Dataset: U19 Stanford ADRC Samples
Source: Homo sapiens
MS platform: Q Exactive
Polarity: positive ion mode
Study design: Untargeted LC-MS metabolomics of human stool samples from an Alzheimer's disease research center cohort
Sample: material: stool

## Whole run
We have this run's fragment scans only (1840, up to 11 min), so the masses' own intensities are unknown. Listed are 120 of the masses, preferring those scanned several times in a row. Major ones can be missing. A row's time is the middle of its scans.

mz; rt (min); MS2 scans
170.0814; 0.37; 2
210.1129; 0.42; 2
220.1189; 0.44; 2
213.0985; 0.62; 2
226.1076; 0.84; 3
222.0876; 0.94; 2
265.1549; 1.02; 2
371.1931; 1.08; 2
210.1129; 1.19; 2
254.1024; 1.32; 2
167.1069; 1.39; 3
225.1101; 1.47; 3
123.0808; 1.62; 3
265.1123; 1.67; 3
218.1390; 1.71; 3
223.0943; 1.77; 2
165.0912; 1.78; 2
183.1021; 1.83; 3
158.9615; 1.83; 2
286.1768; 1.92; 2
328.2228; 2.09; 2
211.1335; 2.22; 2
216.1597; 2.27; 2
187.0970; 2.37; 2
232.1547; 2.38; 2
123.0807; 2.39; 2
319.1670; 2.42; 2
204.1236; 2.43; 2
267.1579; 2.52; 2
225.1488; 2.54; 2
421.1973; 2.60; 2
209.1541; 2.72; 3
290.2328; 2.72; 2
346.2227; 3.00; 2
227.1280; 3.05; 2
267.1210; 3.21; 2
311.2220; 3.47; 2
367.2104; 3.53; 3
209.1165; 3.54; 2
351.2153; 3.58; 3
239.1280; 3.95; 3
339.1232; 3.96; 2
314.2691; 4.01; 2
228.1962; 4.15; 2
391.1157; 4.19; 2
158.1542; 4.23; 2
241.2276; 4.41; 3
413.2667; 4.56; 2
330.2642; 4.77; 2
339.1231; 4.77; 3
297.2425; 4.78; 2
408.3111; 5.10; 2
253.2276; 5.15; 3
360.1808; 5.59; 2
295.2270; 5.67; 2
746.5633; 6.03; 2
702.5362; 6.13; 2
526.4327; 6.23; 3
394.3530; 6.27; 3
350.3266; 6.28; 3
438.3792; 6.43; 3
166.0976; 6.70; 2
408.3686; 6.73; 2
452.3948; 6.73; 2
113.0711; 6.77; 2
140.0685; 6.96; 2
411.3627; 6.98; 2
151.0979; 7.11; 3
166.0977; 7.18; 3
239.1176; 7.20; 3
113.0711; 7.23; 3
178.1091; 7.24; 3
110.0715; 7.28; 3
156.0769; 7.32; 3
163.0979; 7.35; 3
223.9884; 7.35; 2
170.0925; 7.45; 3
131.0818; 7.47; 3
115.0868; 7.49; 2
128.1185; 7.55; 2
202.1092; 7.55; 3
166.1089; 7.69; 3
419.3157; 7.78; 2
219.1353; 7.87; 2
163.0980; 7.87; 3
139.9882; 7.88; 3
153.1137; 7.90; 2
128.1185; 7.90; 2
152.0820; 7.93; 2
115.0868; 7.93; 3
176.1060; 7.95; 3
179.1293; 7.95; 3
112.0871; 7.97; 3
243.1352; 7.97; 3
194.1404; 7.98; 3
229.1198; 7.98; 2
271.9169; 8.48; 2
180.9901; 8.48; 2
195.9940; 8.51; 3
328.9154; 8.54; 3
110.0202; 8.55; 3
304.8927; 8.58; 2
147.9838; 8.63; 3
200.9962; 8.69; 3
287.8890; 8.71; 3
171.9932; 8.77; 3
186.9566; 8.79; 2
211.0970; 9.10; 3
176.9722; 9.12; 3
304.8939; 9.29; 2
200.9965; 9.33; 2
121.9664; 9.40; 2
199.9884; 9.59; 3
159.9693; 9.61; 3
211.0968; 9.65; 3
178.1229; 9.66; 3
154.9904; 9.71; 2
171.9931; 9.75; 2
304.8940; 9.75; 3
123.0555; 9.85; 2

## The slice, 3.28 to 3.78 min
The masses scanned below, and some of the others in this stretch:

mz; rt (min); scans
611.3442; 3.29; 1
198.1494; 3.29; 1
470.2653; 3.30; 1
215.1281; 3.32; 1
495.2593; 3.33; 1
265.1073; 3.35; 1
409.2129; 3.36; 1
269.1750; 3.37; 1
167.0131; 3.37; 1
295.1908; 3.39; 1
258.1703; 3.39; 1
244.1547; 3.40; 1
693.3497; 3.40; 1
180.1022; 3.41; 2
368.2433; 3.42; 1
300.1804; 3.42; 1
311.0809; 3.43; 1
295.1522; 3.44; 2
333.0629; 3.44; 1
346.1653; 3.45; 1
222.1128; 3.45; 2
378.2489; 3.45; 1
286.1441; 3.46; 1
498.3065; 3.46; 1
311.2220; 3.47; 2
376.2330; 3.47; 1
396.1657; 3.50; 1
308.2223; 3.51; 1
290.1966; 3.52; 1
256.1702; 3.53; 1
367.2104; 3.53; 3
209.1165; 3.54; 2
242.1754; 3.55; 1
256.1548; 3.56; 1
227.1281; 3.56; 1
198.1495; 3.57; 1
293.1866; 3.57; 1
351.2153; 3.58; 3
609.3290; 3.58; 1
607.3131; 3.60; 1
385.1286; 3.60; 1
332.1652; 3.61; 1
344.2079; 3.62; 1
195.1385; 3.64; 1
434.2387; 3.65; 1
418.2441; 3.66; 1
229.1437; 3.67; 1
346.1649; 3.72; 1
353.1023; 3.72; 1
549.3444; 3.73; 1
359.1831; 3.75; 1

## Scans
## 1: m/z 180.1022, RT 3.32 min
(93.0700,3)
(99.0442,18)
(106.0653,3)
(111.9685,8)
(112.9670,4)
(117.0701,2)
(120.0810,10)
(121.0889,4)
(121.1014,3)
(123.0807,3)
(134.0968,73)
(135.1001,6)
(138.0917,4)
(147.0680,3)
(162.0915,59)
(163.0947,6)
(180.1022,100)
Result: The ion is C10H14NO2+. (p = 1.00).
Peak assignments: 180.1022 = precursor; 162.0915 = C10H12NO+ (loss of H2O); 138.0917 = C8H12NO+ (loss of C2H2O); 134.0968 = C9H12N+ (loss of CH2O2); 123.0807 = C8H11O+ (loss of C2H3NO); 121.1014 = C9H13+ (loss of CHNO2); 120.0810 = C8H10N+ (loss of C2H4O2); 99.0442 = C5H7O2+ (loss of C5H7N)

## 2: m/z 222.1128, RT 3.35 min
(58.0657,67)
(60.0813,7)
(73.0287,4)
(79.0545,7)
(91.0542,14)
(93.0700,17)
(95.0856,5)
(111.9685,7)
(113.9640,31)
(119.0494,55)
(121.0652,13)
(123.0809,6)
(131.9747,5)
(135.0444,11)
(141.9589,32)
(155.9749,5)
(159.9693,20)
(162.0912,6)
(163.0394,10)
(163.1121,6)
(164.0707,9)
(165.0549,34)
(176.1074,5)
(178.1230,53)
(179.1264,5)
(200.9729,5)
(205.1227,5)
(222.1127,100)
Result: The ion is C12H16NO3+. (p = 1.00).
Peak assignments: 222.1127 = precursor; 178.1230 = C11H16NO+ (loss of CO2); 176.1074 = C11H14NO+ (loss of CH2O2); 165.0549 = C9H9O3+ (loss of C3H7N); 164.0707 = C9H10NO2+ (loss of C3H6O); 163.1121 = C11H15O+ (loss of CHNO2); 163.0394 = C9H7O3+ (loss of C3H9N); 162.0912 = C10H12NO+ (loss of C2H4O2); 135.0444 = C8H7O2+ (loss of C4H9NO); 123.0809 = C8H11O+ (loss of C4H5NO2); 121.0652 = C8H9O+; 119.0494 = C8H7O+; 95.0856 = C7H11+; 93.0700 = C7H9+; 91.0542 = C7H7+; 79.0545 = C6H7+; 73.0287 = C3H5O2+; 60.0813 = C3H10N+; 58.0657 = C3H8N+

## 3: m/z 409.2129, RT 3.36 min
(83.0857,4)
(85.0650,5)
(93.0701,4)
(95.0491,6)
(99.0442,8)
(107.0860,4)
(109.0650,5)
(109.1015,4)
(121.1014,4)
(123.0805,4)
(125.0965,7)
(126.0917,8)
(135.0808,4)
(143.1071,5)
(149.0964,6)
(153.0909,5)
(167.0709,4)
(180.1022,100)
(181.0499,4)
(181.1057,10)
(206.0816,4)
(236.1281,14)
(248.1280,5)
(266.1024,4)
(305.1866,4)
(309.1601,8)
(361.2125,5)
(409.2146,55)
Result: Likely formula C24H28N2O4 ([M+H]+, ion C24H29N2O4+). (p = 0.75). Class: Isoindoles and derivatives.
Peak assignments: 409.2146 = precursor; 309.1601 = C19H21N2O2+; 248.1280 = C14H18NO3+; 236.1281 = C13H18NO3+; 206.0816 = C11H12NO3+; 181.0499 = C9H9O4+; 180.1022 = C10H14NO2+; 167.0709 = C9H11O3+; 153.0909 = C9H13O2+; 149.0964 = C10H13O+; 143.1071 = C8H15O2+; 126.0917 = C7H12NO+; 125.0965 = C8H13O+; 123.0805 = C8H11O+; 109.1015 = C8H13+; 109.0650 = C7H9O+; 107.0860 = C8H11+; 99.0442 = C5H7O2+; 95.0491 = C6H7O+; 93.0701 = C7H9+; 85.0650 = C5H9O+; 83.0857 = C6H11+
Chance of each structure for C24H28N2O4 [M+H]+: O=C1C2C3C=CC(C3)C2C(=O)N1CCCCCCN1C(=O)C2C3C=CC(C3)C2C1=O (38%); CC(CCCN1C(=O)C2C3C=CC(C3)C2C1=O)CN1C(=O)C2C3C=CC(C3)C2C1=O (4%); not listed (58%)

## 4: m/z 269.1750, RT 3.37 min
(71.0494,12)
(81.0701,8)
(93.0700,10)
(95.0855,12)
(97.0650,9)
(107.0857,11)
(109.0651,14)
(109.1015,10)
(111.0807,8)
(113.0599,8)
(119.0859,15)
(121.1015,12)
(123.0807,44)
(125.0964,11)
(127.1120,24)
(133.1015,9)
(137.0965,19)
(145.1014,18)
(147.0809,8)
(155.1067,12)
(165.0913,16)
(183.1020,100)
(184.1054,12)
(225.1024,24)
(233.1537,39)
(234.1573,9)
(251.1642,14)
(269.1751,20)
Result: The ion is C15H25O4+. (p = 1.00).
Peak assignments: 269.1751 = precursor; 251.1642 = C15H23O3+ (loss of H2O); 233.1537 = C15H21O2+ (loss of 2 H2O); 183.1020 = C10H15O3+ (loss of C5H10O); 165.0913 = C10H13O2+; 155.1067 = C9H15O2+; 147.0809 = C10H11O+; 145.1014 = C11H13+; 137.0965 = C9H13O+; 133.1015 = C10H13+; 127.1120 = C8H15O+; 125.0964 = C8H13O+; 123.0807 = C8H11O+; 121.1015 = C9H13+; 119.0859 = C9H11+; 113.0599 = C6H9O2+; 111.0807 = C7H11O+; 109.1015 = C8H13+; 109.0651 = C7H9O+; 107.0857 = C8H11+; 97.0650 = C6H9O+; 95.0855 = C7H11+; 93.0700 = C7H9+; 81.0701 = C6H9+; 71.0494 = C4H7O+

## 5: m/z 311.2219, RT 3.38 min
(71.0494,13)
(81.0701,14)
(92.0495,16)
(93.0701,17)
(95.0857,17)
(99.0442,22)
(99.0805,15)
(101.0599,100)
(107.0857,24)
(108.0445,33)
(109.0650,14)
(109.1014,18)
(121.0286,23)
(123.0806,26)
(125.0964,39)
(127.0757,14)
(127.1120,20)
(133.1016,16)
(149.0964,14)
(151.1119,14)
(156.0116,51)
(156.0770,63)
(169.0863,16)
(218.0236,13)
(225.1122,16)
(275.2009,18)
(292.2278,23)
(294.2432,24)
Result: The ion is C18H31O4+. (p = 0.99).
Peak assignments: 275.2009 = C18H27O2+ (loss of 2 H2O); 225.1122 = C12H17O4+ (loss of C6H14); 169.0863 = C9H13O3+; 151.1119 = C10H15O+; 149.0964 = C10H13O+; 133.1016 = C10H13+; 127.1120 = C8H15O+; 127.0757 = C7H11O2+; 125.0964 = C8H13O+; 123.0806 = C8H11O+; 121.0286 = C7H5O2+; 109.1014 = C8H13+; 109.0650 = C7H9O+; 107.0857 = C8H11+; 101.0599 = C5H9O2+; 99.0805 = C6H11O+; 99.0442 = C5H7O2+; 95.0857 = C7H11+; 93.0701 = C7H9+; 81.0701 = C6H9+; 71.0494 = C4H7O+

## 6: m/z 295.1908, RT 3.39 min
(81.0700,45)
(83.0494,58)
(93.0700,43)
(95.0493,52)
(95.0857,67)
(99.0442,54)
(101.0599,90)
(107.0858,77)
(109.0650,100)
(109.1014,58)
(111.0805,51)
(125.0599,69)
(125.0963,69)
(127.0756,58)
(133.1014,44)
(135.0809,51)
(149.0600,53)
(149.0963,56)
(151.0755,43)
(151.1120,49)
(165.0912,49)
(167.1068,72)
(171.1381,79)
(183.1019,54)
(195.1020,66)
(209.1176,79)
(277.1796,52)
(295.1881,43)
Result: Likely formula C17H26O4 ([M+H]+, ion C17H27O4+). (p = 0.89).
Peak assignments: 295.1881 = precursor; 277.1796 = C17H25O3+ (loss of H2O); 209.1176 = C12H17O3+ (loss of C5H10O); 195.1020 = C11H15O3+; 183.1019 = C10H15O3+; 171.1381 = C10H19O2+; 167.1068 = C10H15O2+; 165.0912 = C10H13O2+; 151.1120 = C10H15O+; 151.0755 = C9H11O2+; 149.0963 = C10H13O+; 149.0600 = C9H9O2+; 135.0809 = C9H11O+; 133.1014 = C10H13+; 127.0756 = C7H11O2+; 125.0963 = C8H13O+; 125.0599 = C7H9O2+; 111.0805 = C7H11O+; 109.1014 = C8H13+; 109.0650 = C7H9O+; 107.0858 = C8H11+; 101.0599 = C5H9O2+; 99.0442 = C5H7O2+; 95.0857 = C7H11+; 95.0493 = C6H7O+; 93.0700 = C7H9+; 83.0494 = C5H7O+; 81.0700 = C6H9+

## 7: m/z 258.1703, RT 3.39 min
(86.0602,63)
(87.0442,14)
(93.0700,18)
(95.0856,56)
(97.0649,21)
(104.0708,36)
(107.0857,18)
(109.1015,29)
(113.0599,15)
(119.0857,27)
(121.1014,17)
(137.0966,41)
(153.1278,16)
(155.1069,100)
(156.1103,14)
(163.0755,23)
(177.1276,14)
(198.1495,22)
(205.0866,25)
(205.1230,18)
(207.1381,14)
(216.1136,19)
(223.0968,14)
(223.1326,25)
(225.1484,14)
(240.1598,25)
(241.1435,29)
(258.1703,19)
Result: The ion is C13H24NO4+. (p = 0.98).
Peak assignments: 258.1703 = precursor; 241.1435 = C13H21O4+ (loss of NH3); 240.1598 = C13H22NO3+ (loss of H2O); 223.1326 = C13H19O3+ (loss of H2O + NH3); 205.1230 = C13H17O2+ (loss of 2 H2O + NH3); 198.1495 = C11H20NO2+ (loss of C2H4O2); 177.1276 = C12H17O+; 163.0755 = C10H11O2+; 155.1069 = C9H15O2+; 153.1278 = C10H17O+; 137.0966 = C9H13O+; 121.1014 = C9H13+; 119.0857 = C9H11+; 113.0599 = C6H9O2+; 109.1015 = C8H13+; 107.0857 = C8H11+; 97.0649 = C6H9O+; 95.0856 = C7H11+; 93.0700 = C7H9+; 87.0442 = C4H7O2+

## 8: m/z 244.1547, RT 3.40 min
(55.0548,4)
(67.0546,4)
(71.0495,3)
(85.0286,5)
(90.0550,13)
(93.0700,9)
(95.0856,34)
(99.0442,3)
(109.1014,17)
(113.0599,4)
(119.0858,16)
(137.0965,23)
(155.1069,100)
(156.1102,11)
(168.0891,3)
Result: The ion is C12H22NO4+. (p = 1.00).
Peak assignments: 155.1069 = C9H15O2+ (loss of C3H7NO2); 137.0965 = C9H13O+; 119.0858 = C9H11+; 109.1014 = C8H13+; 95.0856 = C7H11+; 93.0700 = C7H9+; 90.0550 = C3H8NO2+; 85.0286 = C4H5O2+; 67.0546 = C5H7+

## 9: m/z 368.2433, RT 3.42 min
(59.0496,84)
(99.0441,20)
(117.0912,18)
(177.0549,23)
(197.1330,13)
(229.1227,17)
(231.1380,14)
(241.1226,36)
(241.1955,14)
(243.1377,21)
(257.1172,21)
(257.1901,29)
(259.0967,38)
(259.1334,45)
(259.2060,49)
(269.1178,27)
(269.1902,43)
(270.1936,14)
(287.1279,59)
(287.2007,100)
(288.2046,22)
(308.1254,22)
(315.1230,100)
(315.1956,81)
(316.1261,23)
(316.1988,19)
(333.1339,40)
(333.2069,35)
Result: Likely formula C20H30O5 ([M+NH4]+, ion C20H34NO5+). (p = 0.96).
Peak assignments: 333.2069 = C20H29O4+ (loss of H2O + NH3); 315.1956 = C20H27O3+ (loss of 2 H2O + NH3); 287.2007 = C19H27O2+; 269.1902 = C19H25O+; 259.2060 = C18H27O+; 257.1901 = C18H25O+; 241.1955 = C18H25+; 197.1330 = C15H17+; 177.0549 = C10H9O3+; 117.0912 = C6H13O2+; 99.0441 = C5H7O2+; 59.0496 = C3H7O+

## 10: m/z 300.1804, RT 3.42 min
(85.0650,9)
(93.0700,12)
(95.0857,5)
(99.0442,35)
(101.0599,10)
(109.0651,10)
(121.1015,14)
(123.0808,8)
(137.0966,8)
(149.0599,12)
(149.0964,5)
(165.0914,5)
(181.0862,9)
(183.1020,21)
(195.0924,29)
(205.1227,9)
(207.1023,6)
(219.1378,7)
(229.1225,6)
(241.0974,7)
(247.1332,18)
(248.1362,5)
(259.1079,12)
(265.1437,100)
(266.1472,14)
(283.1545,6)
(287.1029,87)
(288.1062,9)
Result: Likely formula C15H22O5 ([M+NH4]+, ion C15H26NO5+). (p = 0.92).
Peak assignments: 283.1545 = C15H23O5+ (loss of NH3); 265.1437 = C15H21O4+ (loss of H2O + NH3); 247.1332 = C15H19O3+ (loss of 2 H2O + NH3); 229.1225 = C15H17O2+; 219.1378 = C14H19O2+; 207.1023 = C12H15O3+; 205.1227 = C13H17O2+; 183.1020 = C10H15O3+; 181.0862 = C10H13O3+; 165.0914 = C10H13O2+; 149.0964 = C10H13O+; 149.0599 = C9H9O2+; 137.0966 = C9H13O+; 123.0808 = C8H11O+; 121.1015 = C9H13+; 109.0651 = C7H9O+; 101.0599 = C5H9O2+; 99.0442 = C5H7O2+; 95.0857 = C7H11+; 93.0700 = C7H9+; 85.0650 = C5H9O+

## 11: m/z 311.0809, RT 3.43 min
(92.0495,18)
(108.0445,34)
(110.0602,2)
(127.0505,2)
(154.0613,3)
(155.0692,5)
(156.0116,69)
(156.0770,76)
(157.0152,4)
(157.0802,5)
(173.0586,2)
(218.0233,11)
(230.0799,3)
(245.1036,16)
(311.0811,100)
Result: [M+H]+ of Sulfadimethoxine (C12H14N4O4S); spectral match. COc1cc(NS(=O)(=O)c2ccc(N)cc2)nc(OC)n1 Could also be Sulfadoxine (COc1ncnc(NS(=O)(=O)c2ccc(N)cc2)c1OC). Belongs to Benzenoids > Benzene and substituted derivatives.
Peak assignments: 311.0811 = precursor; 245.1036 = C12H13N4O2+ (loss of H2O2S); 218.0233 = C6H8N3O4S+ (loss of C6H7N); 156.0770 = C6H10N3O2+; 156.0116 = C6H6NO2S+; 154.0613 = C6H8N3O2+; 127.0505 = C5H7N2O2+; 110.0602 = C6H8NO+; 108.0445 = C6H6NO+; 92.0495 = C6H6N+

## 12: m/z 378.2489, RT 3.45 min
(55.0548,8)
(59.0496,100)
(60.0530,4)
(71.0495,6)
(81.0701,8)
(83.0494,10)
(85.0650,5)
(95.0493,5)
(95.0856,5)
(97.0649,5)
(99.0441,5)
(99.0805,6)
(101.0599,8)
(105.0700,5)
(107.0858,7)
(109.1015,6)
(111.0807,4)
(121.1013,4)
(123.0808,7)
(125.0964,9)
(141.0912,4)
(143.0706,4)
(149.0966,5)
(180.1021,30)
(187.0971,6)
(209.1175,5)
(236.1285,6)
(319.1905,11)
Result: The ion is C18H36NO7+. (p = 0.99).
Peak assignments: 187.0971 = C9H15O4+; 180.1021 = C10H14NO2+; 149.0966 = C10H13O+; 143.0706 = C7H11O3+; 141.0912 = C8H13O2+; 125.0964 = C8H13O+; 123.0808 = C8H11O+; 121.1013 = C9H13+; 111.0807 = C7H11O+; 109.1015 = C8H13+; 107.0858 = C8H11+; 105.0700 = C8H9+; 101.0599 = C5H9O2+; 99.0805 = C6H11O+; 99.0441 = C5H7O2+; 97.0649 = C6H9O+; 95.0856 = C7H11+; 95.0493 = C6H7O+; 85.0650 = C5H9O+; 83.0494 = C5H7O+; 81.0701 = C6H9+; 71.0495 = C4H7O+; 59.0496 = C3H7O+; 55.0548 = C4H7+

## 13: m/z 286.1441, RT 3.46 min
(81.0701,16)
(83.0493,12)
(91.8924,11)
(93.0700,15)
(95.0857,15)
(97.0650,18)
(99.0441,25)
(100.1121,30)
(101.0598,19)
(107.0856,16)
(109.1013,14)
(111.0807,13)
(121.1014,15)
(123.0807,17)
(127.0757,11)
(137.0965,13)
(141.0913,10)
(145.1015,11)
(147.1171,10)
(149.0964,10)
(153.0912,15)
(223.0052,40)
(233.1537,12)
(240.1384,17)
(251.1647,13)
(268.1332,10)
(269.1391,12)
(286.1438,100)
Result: Likely formula C17H19NO3 ([M+H]+, ion C17H20NO3+). (p = 0.72).
Peak assignments: 286.1438 = precursor; 268.1332 = C17H18NO2+ (loss of H2O); 240.1384 = C16H18NO+ (loss of CH2O2); 153.0912 = C9H13O2+; 149.0964 = C10H13O+; 147.1171 = C11H15+; 145.1015 = C11H13+; 141.0913 = C8H13O2+; 137.0965 = C9H13O+; 127.0757 = C7H11O2+; 123.0807 = C8H11O+; 121.1014 = C9H13+; 111.0807 = C7H11O+; 109.1013 = C8H13+; 107.0856 = C8H11+; 101.0598 = C5H9O2+; 100.1121 = C6H14N+; 99.0441 = C5H7O2+; 97.0650 = C6H9O+; 95.0857 = C7H11+; 93.0700 = C7H9+; 83.0493 = C5H7O+; 81.0701 = C6H9+

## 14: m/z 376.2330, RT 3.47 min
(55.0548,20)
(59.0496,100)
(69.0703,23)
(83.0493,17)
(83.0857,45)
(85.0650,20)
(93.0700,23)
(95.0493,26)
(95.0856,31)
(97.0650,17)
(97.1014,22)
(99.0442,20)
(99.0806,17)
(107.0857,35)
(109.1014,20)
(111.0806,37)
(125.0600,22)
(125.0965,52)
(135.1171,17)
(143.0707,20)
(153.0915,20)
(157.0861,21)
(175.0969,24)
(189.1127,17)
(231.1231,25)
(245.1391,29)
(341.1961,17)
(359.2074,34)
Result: Likely formula C18H30O7 ([M+NH4]+, ion C18H34NO7+). (p = 0.97).
Peak assignments: 359.2074 = C18H31O7+ (loss of NH3); 341.1961 = C18H29O6+ (loss of H2O + NH3); 245.1391 = C12H21O5+; 231.1231 = C11H19O5+; 189.1127 = C9H17O4+; 175.0969 = C8H15O4+; 157.0861 = C8H13O3+; 153.0915 = C9H13O2+; 143.0707 = C7H11O3+; 135.1171 = C10H15+; 125.0965 = C8H13O+; 125.0600 = C7H9O2+; 111.0806 = C7H11O+; 109.1014 = C8H13+; 107.0857 = C8H11+; 99.0806 = C6H11O+; 99.0442 = C5H7O2+; 97.1014 = C7H13+; 97.0650 = C6H9O+; 95.0856 = C7H11+; 95.0493 = C6H7O+; 93.0700 = C7H9+; 85.0650 = C5H9O+; 83.0857 = C6H11+; 83.0493 = C5H7O+; 69.0703 = C5H9+; 59.0496 = C3H7O+; 55.0548 = C4H7+

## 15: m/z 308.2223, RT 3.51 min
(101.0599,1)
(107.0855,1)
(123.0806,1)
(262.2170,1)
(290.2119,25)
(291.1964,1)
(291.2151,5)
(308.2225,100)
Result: Likely formula C18H29NO3 ([M+H]+, ion C18H30NO3+). (p = 0.96).
Peak assignments: 308.2225 = precursor; 290.2119 = C18H28NO2+ (loss of H2O); 262.2170 = C17H28NO+ (loss of CH2O2)
Chance of each structure for C18H29NO3 [M+H]+: 1-hydroxy-12-(5-hydroxy-6-methylpyridin-2-yl)dodecan-6-one, Cc1nc(CCCCCCC(=O)CCCCCO)ccc1O (6%); 12-(4-hydroxyanilino)dodecanoic acid, O=C(O)CCCCCCCCCCCNc1ccc(O)cc1 (4%); O=C(O)CC1(CN2CC3(CCCCC3)CC2=O)CCCCC1 (3%); not listed (87%)

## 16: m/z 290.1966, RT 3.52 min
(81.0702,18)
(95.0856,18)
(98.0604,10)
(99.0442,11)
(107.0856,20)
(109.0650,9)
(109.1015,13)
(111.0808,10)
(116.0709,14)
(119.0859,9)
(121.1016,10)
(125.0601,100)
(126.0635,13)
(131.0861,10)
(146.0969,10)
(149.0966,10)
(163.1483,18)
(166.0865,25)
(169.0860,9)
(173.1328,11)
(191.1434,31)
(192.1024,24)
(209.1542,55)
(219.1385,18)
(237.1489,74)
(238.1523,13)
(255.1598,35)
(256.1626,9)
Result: The ion is C14H28NO5+. (p = 1.00).
Peak assignments: 255.1598 = C14H23O4+ (loss of H2O + NH3); 237.1489 = C14H21O3+ (loss of 2 H2O + NH3); 219.1385 = C14H19O2+; 209.1542 = C13H21O2+; 192.1024 = C11H14NO2+; 191.1434 = C13H19O+; 173.1328 = C13H17+; 163.1483 = C12H19+; 149.0966 = C10H13O+; 131.0861 = C10H11+; 125.0601 = C7H9O2+; 121.1016 = C9H13+; 119.0859 = C9H11+; 111.0808 = C7H11O+; 109.1015 = C8H13+; 109.0650 = C7H9O+; 107.0856 = C8H11+; 99.0442 = C5H7O2+; 95.0856 = C7H11+; 81.0702 = C6H9+

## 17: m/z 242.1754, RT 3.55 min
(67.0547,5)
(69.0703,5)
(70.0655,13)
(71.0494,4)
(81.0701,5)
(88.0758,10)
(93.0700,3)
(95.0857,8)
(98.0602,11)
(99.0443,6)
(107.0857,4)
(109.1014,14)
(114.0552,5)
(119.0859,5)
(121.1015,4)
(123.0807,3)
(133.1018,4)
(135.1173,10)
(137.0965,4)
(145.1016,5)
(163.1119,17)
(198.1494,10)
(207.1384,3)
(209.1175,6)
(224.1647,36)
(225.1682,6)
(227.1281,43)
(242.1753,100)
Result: Ion formula probably C13H24NO3+. (p = 0.84).
Peak assignments: 242.1753 = precursor; 224.1647 = C13H22NO2+ (loss of H2O); 207.1384 = C13H19O2+ (loss of H2O + NH3); 198.1494 = C11H20NO2+ (loss of C2H4O); 163.1119 = C11H15O+; 145.1016 = C11H13+; 137.0965 = C9H13O+; 135.1173 = C10H15+; 133.1018 = C10H13+; 123.0807 = C8H11O+; 121.1015 = C9H13+; 119.0859 = C9H11+; 114.0552 = C5H8NO2+; 109.1014 = C8H13+; 107.0857 = C8H11+; 99.0443 = C5H7O2+; 98.0602 = C5H8NO+; 95.0857 = C7H11+; 93.0700 = C7H9+; 88.0758 = C4H10NO+; 81.0701 = C6H9+; 71.0494 = C4H7O+; 70.0655 = C4H8N+; 69.0703 = C5H9+; 67.0547 = C5H7+

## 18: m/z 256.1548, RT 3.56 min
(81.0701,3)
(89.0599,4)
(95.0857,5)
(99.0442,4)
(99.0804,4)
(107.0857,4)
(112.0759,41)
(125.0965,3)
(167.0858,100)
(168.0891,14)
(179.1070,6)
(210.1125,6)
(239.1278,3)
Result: Ion formula probably C13H22NO4+. (p = 0.85).
Peak assignments: 210.1125 = C11H16NO3+ (loss of C2H6O); 179.1070 = C11H15O2+ (loss of C2H7NO2); 167.0858 = C13H11+; 112.0759 = C6H10NO+; 95.0857 = C7H11+

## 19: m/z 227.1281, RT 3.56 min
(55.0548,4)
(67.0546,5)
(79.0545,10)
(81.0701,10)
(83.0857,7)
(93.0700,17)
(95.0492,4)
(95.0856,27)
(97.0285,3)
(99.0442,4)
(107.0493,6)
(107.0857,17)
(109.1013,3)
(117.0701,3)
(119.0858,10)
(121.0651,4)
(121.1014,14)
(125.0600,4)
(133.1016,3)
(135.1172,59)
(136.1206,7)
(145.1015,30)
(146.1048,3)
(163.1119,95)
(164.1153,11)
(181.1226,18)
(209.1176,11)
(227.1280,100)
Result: The ion is C12H19O4+. (p = 1.00).
Peak assignments: 227.1280 = precursor; 209.1176 = C12H17O3+ (loss of H2O); 181.1226 = C11H17O2+ (loss of CH2O2); 163.1119 = C11H15O+ (loss of CH2O2 + H2O); 145.1015 = C11H13+; 135.1172 = C10H15+ (loss of C2H4O4); 121.1014 = C9H13+; 119.0858 = C9H11+; 107.0857 = C8H11+; 107.0493 = C7H7O+; 99.0442 = C5H7O2+; 95.0856 = C7H11+; 93.0700 = C7H9+; 83.0857 = C6H11+; 81.0701 = C6H9+; 79.0545 = C6H7+; 67.0546 = C5H7+

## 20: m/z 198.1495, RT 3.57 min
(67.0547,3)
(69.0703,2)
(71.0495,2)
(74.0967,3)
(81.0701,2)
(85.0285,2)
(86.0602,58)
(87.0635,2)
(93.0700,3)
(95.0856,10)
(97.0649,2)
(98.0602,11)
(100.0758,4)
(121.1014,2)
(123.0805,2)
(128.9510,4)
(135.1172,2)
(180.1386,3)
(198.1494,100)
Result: The ion is C11H20NO2+. (p = 0.99).
Peak assignments: 198.1494 = precursor; 180.1386 = C11H18NO+ (loss of H2O); 121.1014 = C9H13+ (loss of C2H7NO2); 100.0758 = C5H10NO+ (loss of C6H10O); 98.0602 = C5H8NO+; 95.0856 = C7H11+; 93.0700 = C7H9+; 86.0602 = C4H8NO+; 85.0285 = C4H5O2+; 74.0967 = C4H12N+; 67.0547 = C5H7+

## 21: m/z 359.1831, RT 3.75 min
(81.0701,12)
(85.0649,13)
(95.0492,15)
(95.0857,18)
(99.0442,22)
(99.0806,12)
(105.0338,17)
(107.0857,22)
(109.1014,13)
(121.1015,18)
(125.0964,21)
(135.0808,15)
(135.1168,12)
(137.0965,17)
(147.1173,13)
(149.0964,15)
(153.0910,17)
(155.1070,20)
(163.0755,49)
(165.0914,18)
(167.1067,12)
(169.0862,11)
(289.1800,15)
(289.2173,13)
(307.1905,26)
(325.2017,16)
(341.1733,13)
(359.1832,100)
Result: Ion formula probably C19H28NaO5+. (p = 0.63).
Peak assignments: 359.1832 = precursor; 341.1733 = C19H26NaO4+ (loss of H2O); 307.1905 = C18H27O4+ (loss of CHNaO); 289.1800 = C18H25O3+ (loss of CH3NaO2); 169.0862 = C9H13O3+; 167.1067 = C10H15O2+; 165.0914 = C10H13O2+; 163.0755 = C10H11O2+; 155.1070 = C9H15O2+; 153.0910 = C9H13O2+; 149.0964 = C10H13O+; 147.1173 = C11H15+; 137.0965 = C9H13O+; 135.1168 = C10H15+; 135.0808 = C9H11O+; 125.0964 = C8H13O+; 121.1015 = C9H13+; 109.1014 = C8H13+; 107.0857 = C8H11+; 105.0338 = C7H5O+; 99.0806 = C6H11O+; 99.0442 = C5H7O2+; 95.0857 = C7H11+; 95.0492 = C6H7O+; 85.0649 = C5H9O+; 81.0701 = C6H9+

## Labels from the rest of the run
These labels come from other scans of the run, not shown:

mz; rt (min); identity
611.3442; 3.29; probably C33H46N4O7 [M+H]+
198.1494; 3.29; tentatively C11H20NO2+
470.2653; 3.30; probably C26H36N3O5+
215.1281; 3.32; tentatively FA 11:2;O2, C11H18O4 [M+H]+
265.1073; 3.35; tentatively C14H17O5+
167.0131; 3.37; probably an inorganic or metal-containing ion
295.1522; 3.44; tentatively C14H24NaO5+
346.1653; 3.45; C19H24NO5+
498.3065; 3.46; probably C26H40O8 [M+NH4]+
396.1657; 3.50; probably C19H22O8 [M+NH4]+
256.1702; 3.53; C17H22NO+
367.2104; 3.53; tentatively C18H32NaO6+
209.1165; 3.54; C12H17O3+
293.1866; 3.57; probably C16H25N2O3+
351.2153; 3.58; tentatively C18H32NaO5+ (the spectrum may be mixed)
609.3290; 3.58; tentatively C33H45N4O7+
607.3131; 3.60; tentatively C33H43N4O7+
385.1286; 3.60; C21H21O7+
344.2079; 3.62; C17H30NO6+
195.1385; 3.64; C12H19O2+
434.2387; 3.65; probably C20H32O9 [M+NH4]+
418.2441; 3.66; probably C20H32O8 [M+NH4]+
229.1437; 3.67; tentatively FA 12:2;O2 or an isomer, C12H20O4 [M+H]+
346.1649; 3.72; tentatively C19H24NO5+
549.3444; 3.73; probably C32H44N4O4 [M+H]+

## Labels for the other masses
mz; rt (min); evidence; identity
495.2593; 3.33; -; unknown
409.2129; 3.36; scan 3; probably C24H28N2O4 [M+H]+
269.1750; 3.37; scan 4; C15H25O4+
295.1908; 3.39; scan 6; probably C17H26O4 [M+H]+
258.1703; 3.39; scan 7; C13H24NO4+
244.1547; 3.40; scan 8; C12H22NO4+
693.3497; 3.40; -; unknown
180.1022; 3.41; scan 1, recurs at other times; C10H14NO2+ (perhaps background, or a peak's tail)
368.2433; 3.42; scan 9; probably C20H30O5 [M+NH4]+
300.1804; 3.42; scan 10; probably C15H22O5 [M+NH4]+
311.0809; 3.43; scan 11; putatively Sulfadimethoxine or an isomer, C12H14N4O4S [M+H]+, often an added standard
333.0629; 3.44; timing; probably [M+Na]+ of the molecule that gives 311.0809 (putatively Sulfadimethoxine or an isomer), often an added standard
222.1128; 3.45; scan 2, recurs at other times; C12H16NO3+ (perhaps background, or a peak's tail)
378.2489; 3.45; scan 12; C18H36NO7+
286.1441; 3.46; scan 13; probably C17H19NO3 [M+H]+
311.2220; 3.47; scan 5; C18H31O4+
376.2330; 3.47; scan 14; probably C18H30O7 [M+NH4]+
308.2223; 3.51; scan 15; probably C18H29NO3 [M+H]+
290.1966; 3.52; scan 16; C14H28NO5+
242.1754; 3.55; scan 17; tentatively C13H24NO3+
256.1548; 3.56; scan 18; tentatively C13H22NO4+
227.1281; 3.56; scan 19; C12H19O4+
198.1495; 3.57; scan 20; C11H20NO2+
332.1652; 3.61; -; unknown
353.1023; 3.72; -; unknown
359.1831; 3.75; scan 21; tentatively C19H28NaO5+

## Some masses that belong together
- At 3.43 min, 2 masses probably come from one molecule, putatively Sulfadimethoxine or an isomer (C12H14N4O4S), often an added standard: 311.0809 [M+H]+ and 333.0629 [M+Na]+.